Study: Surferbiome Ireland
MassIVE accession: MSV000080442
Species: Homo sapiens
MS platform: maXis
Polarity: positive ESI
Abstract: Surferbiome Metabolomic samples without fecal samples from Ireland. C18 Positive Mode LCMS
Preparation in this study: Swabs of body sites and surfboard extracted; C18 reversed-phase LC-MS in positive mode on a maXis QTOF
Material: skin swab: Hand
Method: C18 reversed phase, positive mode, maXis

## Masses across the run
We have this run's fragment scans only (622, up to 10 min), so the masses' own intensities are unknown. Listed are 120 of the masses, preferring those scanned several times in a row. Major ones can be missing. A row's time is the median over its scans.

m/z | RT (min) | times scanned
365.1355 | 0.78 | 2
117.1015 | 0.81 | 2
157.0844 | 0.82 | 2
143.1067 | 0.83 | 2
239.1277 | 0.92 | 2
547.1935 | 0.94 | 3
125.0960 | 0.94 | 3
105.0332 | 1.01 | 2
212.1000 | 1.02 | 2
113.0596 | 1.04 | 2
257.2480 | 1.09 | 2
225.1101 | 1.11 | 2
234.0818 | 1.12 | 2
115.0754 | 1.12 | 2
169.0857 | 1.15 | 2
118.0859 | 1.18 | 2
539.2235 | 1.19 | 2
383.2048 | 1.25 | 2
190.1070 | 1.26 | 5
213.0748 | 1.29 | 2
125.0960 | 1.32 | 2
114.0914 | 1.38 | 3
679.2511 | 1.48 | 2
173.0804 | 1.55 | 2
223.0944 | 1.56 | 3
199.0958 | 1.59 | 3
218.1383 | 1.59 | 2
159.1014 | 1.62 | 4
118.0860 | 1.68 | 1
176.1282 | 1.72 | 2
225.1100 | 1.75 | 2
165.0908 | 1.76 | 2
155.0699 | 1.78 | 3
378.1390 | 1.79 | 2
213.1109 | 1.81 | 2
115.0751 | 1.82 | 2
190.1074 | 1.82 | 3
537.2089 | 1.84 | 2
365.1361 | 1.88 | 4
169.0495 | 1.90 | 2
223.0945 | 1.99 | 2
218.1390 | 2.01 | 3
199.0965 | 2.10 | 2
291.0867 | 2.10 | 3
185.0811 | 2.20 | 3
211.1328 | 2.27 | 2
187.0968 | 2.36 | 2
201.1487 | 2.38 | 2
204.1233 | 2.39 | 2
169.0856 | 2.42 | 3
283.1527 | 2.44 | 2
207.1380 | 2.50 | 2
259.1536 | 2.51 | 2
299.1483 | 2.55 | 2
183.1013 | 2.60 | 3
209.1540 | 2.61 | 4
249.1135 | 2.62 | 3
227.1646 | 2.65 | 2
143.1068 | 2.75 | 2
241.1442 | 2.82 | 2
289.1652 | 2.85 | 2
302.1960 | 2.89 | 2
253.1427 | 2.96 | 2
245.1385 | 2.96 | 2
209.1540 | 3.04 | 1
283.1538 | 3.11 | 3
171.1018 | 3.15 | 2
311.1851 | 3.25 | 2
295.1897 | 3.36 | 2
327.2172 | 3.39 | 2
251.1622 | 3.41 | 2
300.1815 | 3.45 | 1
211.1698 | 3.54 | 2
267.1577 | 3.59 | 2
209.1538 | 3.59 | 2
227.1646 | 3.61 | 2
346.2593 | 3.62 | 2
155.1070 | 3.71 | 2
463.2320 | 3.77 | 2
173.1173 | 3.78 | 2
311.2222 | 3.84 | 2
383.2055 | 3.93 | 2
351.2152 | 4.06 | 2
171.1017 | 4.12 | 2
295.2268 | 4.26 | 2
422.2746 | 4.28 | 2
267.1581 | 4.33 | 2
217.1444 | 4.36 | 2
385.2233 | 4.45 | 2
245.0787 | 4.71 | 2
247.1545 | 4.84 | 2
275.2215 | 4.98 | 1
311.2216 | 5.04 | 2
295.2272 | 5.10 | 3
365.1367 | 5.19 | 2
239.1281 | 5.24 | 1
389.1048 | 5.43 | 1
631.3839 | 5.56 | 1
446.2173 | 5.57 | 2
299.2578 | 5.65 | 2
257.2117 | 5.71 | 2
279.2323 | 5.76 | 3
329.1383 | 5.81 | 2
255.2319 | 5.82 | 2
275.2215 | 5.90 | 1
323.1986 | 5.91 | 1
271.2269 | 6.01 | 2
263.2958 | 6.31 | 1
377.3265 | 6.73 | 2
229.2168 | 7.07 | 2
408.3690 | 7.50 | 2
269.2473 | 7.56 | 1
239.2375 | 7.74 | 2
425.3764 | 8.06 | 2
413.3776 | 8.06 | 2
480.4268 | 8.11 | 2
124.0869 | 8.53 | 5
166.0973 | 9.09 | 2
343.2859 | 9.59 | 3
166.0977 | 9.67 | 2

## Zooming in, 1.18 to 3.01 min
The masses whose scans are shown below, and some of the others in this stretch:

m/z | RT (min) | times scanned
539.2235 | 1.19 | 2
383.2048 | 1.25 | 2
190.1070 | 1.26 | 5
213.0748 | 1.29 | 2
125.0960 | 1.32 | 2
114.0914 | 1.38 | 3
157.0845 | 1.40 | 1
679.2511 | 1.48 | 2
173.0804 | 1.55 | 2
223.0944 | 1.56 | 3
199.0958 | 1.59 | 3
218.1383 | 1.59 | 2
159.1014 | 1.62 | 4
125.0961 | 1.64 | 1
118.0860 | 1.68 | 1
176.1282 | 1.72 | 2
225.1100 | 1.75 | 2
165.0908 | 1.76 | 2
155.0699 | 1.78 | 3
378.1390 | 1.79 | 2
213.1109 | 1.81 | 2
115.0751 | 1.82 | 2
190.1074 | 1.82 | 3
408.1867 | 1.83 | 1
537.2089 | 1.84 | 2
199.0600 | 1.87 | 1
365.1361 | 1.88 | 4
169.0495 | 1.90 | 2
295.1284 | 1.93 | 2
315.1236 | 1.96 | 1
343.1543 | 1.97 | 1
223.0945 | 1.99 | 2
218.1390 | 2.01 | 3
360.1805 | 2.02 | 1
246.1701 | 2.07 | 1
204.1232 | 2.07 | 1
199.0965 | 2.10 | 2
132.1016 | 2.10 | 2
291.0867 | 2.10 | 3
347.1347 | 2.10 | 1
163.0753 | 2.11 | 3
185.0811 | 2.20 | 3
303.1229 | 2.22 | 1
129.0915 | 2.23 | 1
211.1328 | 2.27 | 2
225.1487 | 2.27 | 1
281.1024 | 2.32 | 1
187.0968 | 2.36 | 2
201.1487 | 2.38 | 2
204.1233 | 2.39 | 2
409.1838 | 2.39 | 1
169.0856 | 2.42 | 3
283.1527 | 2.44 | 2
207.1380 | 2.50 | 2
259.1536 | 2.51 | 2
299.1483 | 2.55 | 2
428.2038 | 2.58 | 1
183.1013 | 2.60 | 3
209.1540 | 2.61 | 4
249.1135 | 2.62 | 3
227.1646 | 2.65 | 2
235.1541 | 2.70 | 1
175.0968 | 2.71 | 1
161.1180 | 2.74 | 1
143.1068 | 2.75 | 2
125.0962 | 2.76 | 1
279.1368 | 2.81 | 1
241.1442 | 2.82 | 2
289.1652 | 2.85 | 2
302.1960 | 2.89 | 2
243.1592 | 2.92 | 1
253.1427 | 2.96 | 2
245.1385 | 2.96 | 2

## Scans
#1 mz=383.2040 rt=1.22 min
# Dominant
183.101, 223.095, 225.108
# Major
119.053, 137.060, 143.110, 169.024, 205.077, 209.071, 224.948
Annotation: Small ions: 169.024 C6H5N2O4+. Formula: undetermined. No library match.

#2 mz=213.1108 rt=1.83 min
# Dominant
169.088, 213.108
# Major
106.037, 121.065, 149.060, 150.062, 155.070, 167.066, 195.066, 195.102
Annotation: Small ions: 121.065 C8H9O+. Formula: undetermined. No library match.

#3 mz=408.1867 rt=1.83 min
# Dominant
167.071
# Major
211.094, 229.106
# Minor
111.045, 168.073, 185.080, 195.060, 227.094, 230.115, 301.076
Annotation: Ion formula probably C17H30NO10+.

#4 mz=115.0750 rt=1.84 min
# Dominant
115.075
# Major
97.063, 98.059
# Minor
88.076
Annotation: The ion is C6H11O2+. This scan alone may not settle the call.

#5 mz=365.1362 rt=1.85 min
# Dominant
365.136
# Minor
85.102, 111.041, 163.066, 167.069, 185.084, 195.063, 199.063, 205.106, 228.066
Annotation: Ion formula probably C20H22NaO5+. This ion alone may not settle the call.

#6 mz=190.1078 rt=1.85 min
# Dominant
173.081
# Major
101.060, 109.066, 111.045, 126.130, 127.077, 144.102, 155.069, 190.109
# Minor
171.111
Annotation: Precursor loses NH3 to 173.081, CH2O2 to 144.102. Small ions: 144.102 C7H14NO2+, 101.060 C5H9O2+. Formula: undetermined. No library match.

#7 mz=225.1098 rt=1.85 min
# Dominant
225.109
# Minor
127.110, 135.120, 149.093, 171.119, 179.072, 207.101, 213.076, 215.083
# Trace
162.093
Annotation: Ion formula probably C10H18NaO4+.

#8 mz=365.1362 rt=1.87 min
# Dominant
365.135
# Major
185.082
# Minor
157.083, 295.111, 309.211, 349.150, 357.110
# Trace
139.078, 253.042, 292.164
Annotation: The ion is C20H22NaO5+. This ion alone may not settle the call.

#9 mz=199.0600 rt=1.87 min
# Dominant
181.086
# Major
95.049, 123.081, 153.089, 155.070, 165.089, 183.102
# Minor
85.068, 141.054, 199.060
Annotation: Ion formula probably C9H11O5+. Some main peaks are unassigned, so the spectrum may be mixed.

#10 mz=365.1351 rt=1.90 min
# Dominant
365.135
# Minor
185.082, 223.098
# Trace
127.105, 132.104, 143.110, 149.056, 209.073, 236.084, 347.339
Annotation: Ion formula probably C20H22NaO5+. This ion alone may not settle the call.

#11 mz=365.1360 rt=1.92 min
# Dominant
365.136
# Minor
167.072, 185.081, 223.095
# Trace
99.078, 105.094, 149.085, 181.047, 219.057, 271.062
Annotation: The ion is C20H22NaO5+. This ion alone may not settle the call.

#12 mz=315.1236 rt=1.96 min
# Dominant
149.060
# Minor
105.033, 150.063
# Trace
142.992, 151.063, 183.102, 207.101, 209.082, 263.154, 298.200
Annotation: Likely formula C18H18O5 ([M+H]+, ion C18H19O5+). This scan alone may not settle the call.
Structure candidates for C18H18O5 [M+H]+, most likely first: Diethylene glycol dibenzoate, O=C(OCCOCCOC(=O)c1ccccc1)c1ccccc1 0.15; none of these 0.85
Fragment ions: m/z 105.033 C7H5O+; m/z 149.060 C9H9O2+

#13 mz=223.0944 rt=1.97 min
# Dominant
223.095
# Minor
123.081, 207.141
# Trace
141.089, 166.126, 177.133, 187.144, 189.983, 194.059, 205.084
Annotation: Ion formula probably C10H16NaO4+.

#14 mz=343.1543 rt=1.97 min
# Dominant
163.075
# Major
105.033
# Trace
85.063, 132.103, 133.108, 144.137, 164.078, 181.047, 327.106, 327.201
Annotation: [M+H]+ of C20H22O5; probably Di(propylene glycol) dibenzoate, CC(COCC(C)OC(=O)c1ccccc1)OC(=O)c1ccccc1 or a near isomer. Likely class: Benzene and substituted derivatives.
Structure candidates for C20H22O5 [M+H]+, most likely first: Di(propylene glycol) dibenzoate, CC(COCC(C)OC(=O)c1ccccc1)OC(=O)c1ccccc1 0.43; 2-(2-benzoyloxypropoxy)propyl benzoate, CC(COC(=O)c1ccccc1)OCC(C)OC(=O)c1ccccc1 0.13; 3-(3-benzoyloxypropoxy)propyl benzoate, O=C(OCCCOCCCOC(=O)c1ccccc1)c1ccccc1 0.07; none of these 0.37
Fragment ions: m/z 105.033 C7H5O+; m/z 163.075 C10H11O2+

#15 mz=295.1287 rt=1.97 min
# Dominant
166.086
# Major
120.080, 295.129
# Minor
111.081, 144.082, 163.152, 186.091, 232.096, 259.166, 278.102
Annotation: Tentatively Glutamylphenylalanine, NC(CCC(=O)NC(Cc1ccccc1)C(=O)O)C(=O)O (C14H18N2O5, [M+H]+).

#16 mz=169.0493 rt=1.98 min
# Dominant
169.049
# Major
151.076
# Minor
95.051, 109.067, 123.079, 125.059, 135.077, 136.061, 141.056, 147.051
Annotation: Ion formula probably C8H9O4+.

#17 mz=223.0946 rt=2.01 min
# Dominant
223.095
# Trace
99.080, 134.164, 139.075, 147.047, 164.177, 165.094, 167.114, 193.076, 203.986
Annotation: Ion formula probably C10H16NaO4+. This scan alone may not settle the call.

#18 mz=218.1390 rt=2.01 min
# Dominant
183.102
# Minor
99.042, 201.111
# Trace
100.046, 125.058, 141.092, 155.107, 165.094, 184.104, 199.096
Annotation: Likely formula C10H16O4 ([M+NH4]+, ion C10H20NO4+). This scan alone may not settle the call.
Structure candidates for C10H16O4 [M+NH4]+, most likely first: 6,9-dioxo-decanoic acid, CC(=O)CCC(=O)CCCCC(=O)O 0.06; 2-[1-(carboxymethyl)cyclohexyl]acetic acid, O=C(O)CC1(CC(=O)O)CCCCC1 0.04; CC12CCC3(C)C(C)(OOC3(C)O1)O2 0.03; none of these 0.87
Fragment ions: m/z 141.092 C8H13O2+ (loss of C2H7NO2); m/z 155.107 C9H15O2+ (loss of CH5NO2); m/z 183.102 C10H15O3+ (loss of H2O + NH3); m/z 201.111 C10H17O4+ (loss of NH3)

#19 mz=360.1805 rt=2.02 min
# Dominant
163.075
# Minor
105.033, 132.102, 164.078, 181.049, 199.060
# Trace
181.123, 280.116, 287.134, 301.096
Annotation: Ion formula probably C20H26NO5+.
Structure candidates for C20H22O5 [M+NH4]+, most likely first: Di(propylene glycol) dibenzoate, CC(COCC(C)OC(=O)c1ccccc1)OC(=O)c1ccccc1 0.21; 2-(2-benzoyloxypropoxy)propyl benzoate, CC(COC(=O)c1ccccc1)OCC(C)OC(=O)c1ccccc1 0.03; none of these 0.76
Fragment ions: m/z 105.033 C7H5O+; m/z 132.102 C6H14NO2+; m/z 163.075 C10H11O2+; m/z 181.049 C9H9O4+; m/z 181.123 C11H17O2+; m/z 199.060 C9H11O5+

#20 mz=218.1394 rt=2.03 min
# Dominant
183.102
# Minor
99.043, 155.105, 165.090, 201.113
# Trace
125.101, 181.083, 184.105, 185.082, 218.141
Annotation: The ion is C10H20NO4+. This scan alone may not settle the call.
Fragment ions: m/z 165.090 C10H13O2+ (loss of 2 H2O + NH3); m/z 183.102 C10H15O3+ (loss of H2O + NH3); m/z 201.113 C10H17O4+ (loss of NH3); m/z 218.141 C10H20NO4+ precursor

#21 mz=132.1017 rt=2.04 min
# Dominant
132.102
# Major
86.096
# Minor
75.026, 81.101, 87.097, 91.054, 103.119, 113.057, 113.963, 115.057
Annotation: Likely formula C6H13NO2 ([M+H]+, ion C6H14NO2+).

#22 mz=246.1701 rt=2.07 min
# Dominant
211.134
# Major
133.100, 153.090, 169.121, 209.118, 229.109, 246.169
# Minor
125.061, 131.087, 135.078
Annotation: Ion formula probably C12H24NO4+. This scan alone may not settle the call.

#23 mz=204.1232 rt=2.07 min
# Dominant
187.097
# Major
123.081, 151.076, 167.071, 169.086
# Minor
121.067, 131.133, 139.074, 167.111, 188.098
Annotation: The ion is C9H18NO4+.

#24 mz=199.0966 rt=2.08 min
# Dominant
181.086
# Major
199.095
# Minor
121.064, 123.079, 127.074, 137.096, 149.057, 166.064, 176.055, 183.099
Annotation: The ion is C10H15O4+. This scan alone may not settle the call.

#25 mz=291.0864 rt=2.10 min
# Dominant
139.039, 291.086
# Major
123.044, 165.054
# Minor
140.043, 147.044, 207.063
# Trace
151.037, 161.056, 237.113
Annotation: [M+H]+ of C15H14O6; a weak lead is epicatechin, Oc1cc(O)c2c(c1)OC(c1ccc(O)c(O)c1)C(O)C2 or something close to it. This scan alone may not settle the call.
Structure candidates for C15H14O6 [M+H]+, most likely first: epicatechin, Oc1cc(O)c2c(c1)OC(c1ccc(O)c(O)c1)C(O)C2 0.21; none of these 0.79
Fragment ions: m/z 123.044 C7H7O2+; m/z 139.039 C7H7O3+; m/z 147.044 C9H7O2+; m/z 165.054 C9H9O3+; m/z 291.086 C15H15O6+ precursor

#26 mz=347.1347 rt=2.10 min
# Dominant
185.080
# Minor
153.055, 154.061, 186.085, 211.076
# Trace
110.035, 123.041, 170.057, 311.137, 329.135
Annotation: Likely formula C15H22O9 ([M+H]+, ion C15H23O9+).
Fragment ions: m/z 153.055 C8H9O3+; m/z 185.080 C9H13O4+; m/z 211.076 C14H11O2+

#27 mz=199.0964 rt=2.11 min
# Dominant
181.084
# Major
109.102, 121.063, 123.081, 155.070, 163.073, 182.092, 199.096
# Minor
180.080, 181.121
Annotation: The ion is C10H15O4+. This scan alone may not settle the call.

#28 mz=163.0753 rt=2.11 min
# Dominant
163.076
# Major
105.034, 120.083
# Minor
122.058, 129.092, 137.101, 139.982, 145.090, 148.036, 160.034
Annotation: Formula: undetermined. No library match.

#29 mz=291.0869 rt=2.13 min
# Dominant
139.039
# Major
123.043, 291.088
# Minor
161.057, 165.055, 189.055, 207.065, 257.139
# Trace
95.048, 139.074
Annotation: [M+H]+ of C15H14O6; a weak lead is epicatechin, Oc1cc(O)c2c(c1)OC(c1ccc(O)c(O)c1)C(O)C2 or something close to it. Likely class: Flavonoids.
Structure candidates for C15H14O6 [M+H]+, most likely first: epicatechin, Oc1cc(O)c2c(c1)OC(c1ccc(O)c(O)c1)C(O)C2 0.24; none of these 0.76
Fragment ions: m/z 123.043 C7H7O2+; m/z 139.039 C7H7O3+; m/z 165.055 C9H9O3+; m/z 189.055 C11H9O3+; m/z 207.065 C11H11O4+ (loss of C4H4O2); m/z 291.088 C15H15O6+ precursor

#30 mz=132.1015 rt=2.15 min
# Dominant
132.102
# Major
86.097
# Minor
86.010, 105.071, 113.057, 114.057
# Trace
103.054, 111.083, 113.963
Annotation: The ion is C6H14NO2+. This scan alone may not settle the call.

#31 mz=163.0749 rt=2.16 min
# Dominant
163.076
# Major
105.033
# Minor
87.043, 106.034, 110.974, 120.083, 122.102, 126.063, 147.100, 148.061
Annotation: Ion formula probably C10H11O2+. This scan alone may not settle the call. Some main peaks are unassigned, so the spectrum may be mixed.

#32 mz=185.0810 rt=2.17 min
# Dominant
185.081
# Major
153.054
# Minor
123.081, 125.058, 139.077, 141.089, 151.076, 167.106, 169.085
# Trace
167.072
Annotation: Likely formula C9H12O4 ([M+H]+, ion C9H13O4+).

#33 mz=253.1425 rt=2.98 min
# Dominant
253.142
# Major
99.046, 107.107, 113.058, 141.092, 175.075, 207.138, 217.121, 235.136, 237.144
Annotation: Ion formula probably C14H21O4+. Possibly formed in the source. Some main peaks are unassigned, so the spectrum may be mixed.

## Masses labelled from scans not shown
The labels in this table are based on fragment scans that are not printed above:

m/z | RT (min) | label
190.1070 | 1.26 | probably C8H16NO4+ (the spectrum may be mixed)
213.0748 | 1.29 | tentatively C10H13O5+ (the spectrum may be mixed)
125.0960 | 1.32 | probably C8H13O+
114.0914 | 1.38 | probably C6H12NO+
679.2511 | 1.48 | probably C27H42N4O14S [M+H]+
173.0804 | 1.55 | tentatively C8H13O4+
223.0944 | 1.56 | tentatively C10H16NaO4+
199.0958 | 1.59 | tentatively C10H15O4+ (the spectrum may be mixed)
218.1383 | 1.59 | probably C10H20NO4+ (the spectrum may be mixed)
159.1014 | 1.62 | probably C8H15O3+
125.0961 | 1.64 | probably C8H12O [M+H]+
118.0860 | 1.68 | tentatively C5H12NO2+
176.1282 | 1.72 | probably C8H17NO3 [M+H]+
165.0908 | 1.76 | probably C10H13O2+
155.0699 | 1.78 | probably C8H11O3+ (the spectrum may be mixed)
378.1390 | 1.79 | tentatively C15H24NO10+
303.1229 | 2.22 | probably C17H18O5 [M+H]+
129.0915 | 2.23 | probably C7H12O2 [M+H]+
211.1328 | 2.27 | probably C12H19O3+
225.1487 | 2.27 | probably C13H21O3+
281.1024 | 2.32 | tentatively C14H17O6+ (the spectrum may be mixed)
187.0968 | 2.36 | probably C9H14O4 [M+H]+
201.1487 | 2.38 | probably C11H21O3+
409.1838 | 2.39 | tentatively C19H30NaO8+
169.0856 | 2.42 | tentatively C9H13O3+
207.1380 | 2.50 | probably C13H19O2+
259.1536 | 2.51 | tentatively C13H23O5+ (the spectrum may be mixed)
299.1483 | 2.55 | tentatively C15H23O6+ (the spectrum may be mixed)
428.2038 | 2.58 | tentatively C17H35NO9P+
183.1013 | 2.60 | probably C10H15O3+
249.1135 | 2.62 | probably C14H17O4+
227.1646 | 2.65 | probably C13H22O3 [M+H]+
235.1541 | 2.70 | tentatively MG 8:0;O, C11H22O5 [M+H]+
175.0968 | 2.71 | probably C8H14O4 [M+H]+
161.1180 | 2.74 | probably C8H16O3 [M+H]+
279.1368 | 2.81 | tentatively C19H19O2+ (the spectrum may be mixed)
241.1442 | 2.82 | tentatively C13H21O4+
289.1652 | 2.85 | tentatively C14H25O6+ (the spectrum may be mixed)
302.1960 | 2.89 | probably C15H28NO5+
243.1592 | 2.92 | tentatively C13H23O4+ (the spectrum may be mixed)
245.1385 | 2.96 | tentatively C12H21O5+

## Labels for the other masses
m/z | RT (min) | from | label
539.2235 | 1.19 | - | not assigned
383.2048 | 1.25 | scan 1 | not assigned
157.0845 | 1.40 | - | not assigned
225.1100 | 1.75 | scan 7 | tentatively C10H18NaO4+
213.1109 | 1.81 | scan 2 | not assigned
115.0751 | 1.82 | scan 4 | probably C6H11O2+
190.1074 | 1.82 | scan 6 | not assigned
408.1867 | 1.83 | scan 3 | tentatively C17H30NO10+
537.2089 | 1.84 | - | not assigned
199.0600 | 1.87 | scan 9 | tentatively C9H11O5+ (the spectrum may be mixed)
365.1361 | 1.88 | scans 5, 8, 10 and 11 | tentatively C20H22NaO5+
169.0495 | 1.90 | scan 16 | tentatively C8H9O4+
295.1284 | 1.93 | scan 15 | tentatively Glutamylphenylalanine, C14H18N2O5 [M+H]+
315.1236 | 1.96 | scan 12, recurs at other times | probably C18H18O5 [M+H]+ (perhaps background, or a peak's tail)
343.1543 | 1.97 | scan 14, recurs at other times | likely Di(propylene glycol) dibenzoate or an isomer, C20H22O5 [M+H]+, usually a lab contaminant (perhaps background, or a peak's tail)
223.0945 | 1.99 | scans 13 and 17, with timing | probably [M+Na]+ of the molecule that gives 218.1390 (C10H16O4)
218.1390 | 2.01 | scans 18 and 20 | probably C10H16O4 [M+NH4]+
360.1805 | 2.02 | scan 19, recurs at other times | tentatively C20H26NO5+ (perhaps background, or a peak's tail)
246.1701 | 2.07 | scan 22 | tentatively C12H24NO4+
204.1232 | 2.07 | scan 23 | probably C9H18NO4+
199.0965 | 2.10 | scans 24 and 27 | probably C10H15O4+
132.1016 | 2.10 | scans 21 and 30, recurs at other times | probably C6H13NO2 [M+H]+ (perhaps background, or a peak's tail)
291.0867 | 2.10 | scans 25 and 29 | tentatively epicatechin or an isomer, C15H14O6 [M+H]+
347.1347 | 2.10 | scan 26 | probably C15H22O9 [M+H]+
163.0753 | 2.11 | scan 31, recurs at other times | tentatively C10H11O2+ (the spectrum may be mixed) (perhaps background, or a peak's tail)
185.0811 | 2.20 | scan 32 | probably C9H12O4 [M+H]+
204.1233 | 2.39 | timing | probably [M+NH4]+ of the molecule that gives 187.0968 (C9H14O4)
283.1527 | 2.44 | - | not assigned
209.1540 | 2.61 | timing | probably [M+H-H2O]+ of the molecule that gives 227.1646 (C13H22O3)
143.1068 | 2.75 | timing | probably [M+H-H2O]+ of the molecule that gives 161.1180 (C8H16O3)
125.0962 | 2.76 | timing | probably [M+H-2H2O]+ of the molecule that gives 161.1180 (C8H16O3)
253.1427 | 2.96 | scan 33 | tentatively C14H21O4+ (the spectrum may be mixed)

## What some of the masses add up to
- At 2.01 min, 2 masses probably come from one molecule, C10H16O4: 218.1390 [M+NH4]+ and 223.0945 [M+Na]+.
- At 2.36 min, 2 masses probably come from one molecule, C9H14O4: 187.0968 [M+H]+ and 204.1233 [M+NH4]+.
- At 2.65 min, 2 masses probably come from one molecule, C13H22O3: 227.1646 [M+H]+ and 209.1540 [M+H-H2O]+.
- At 2.74 min, 3 masses probably come from one molecule, C8H16O3: 161.1180 [M+H]+, 143.1068 [M+H-H2O]+ and 125.0962 [M+H-2H2O]+.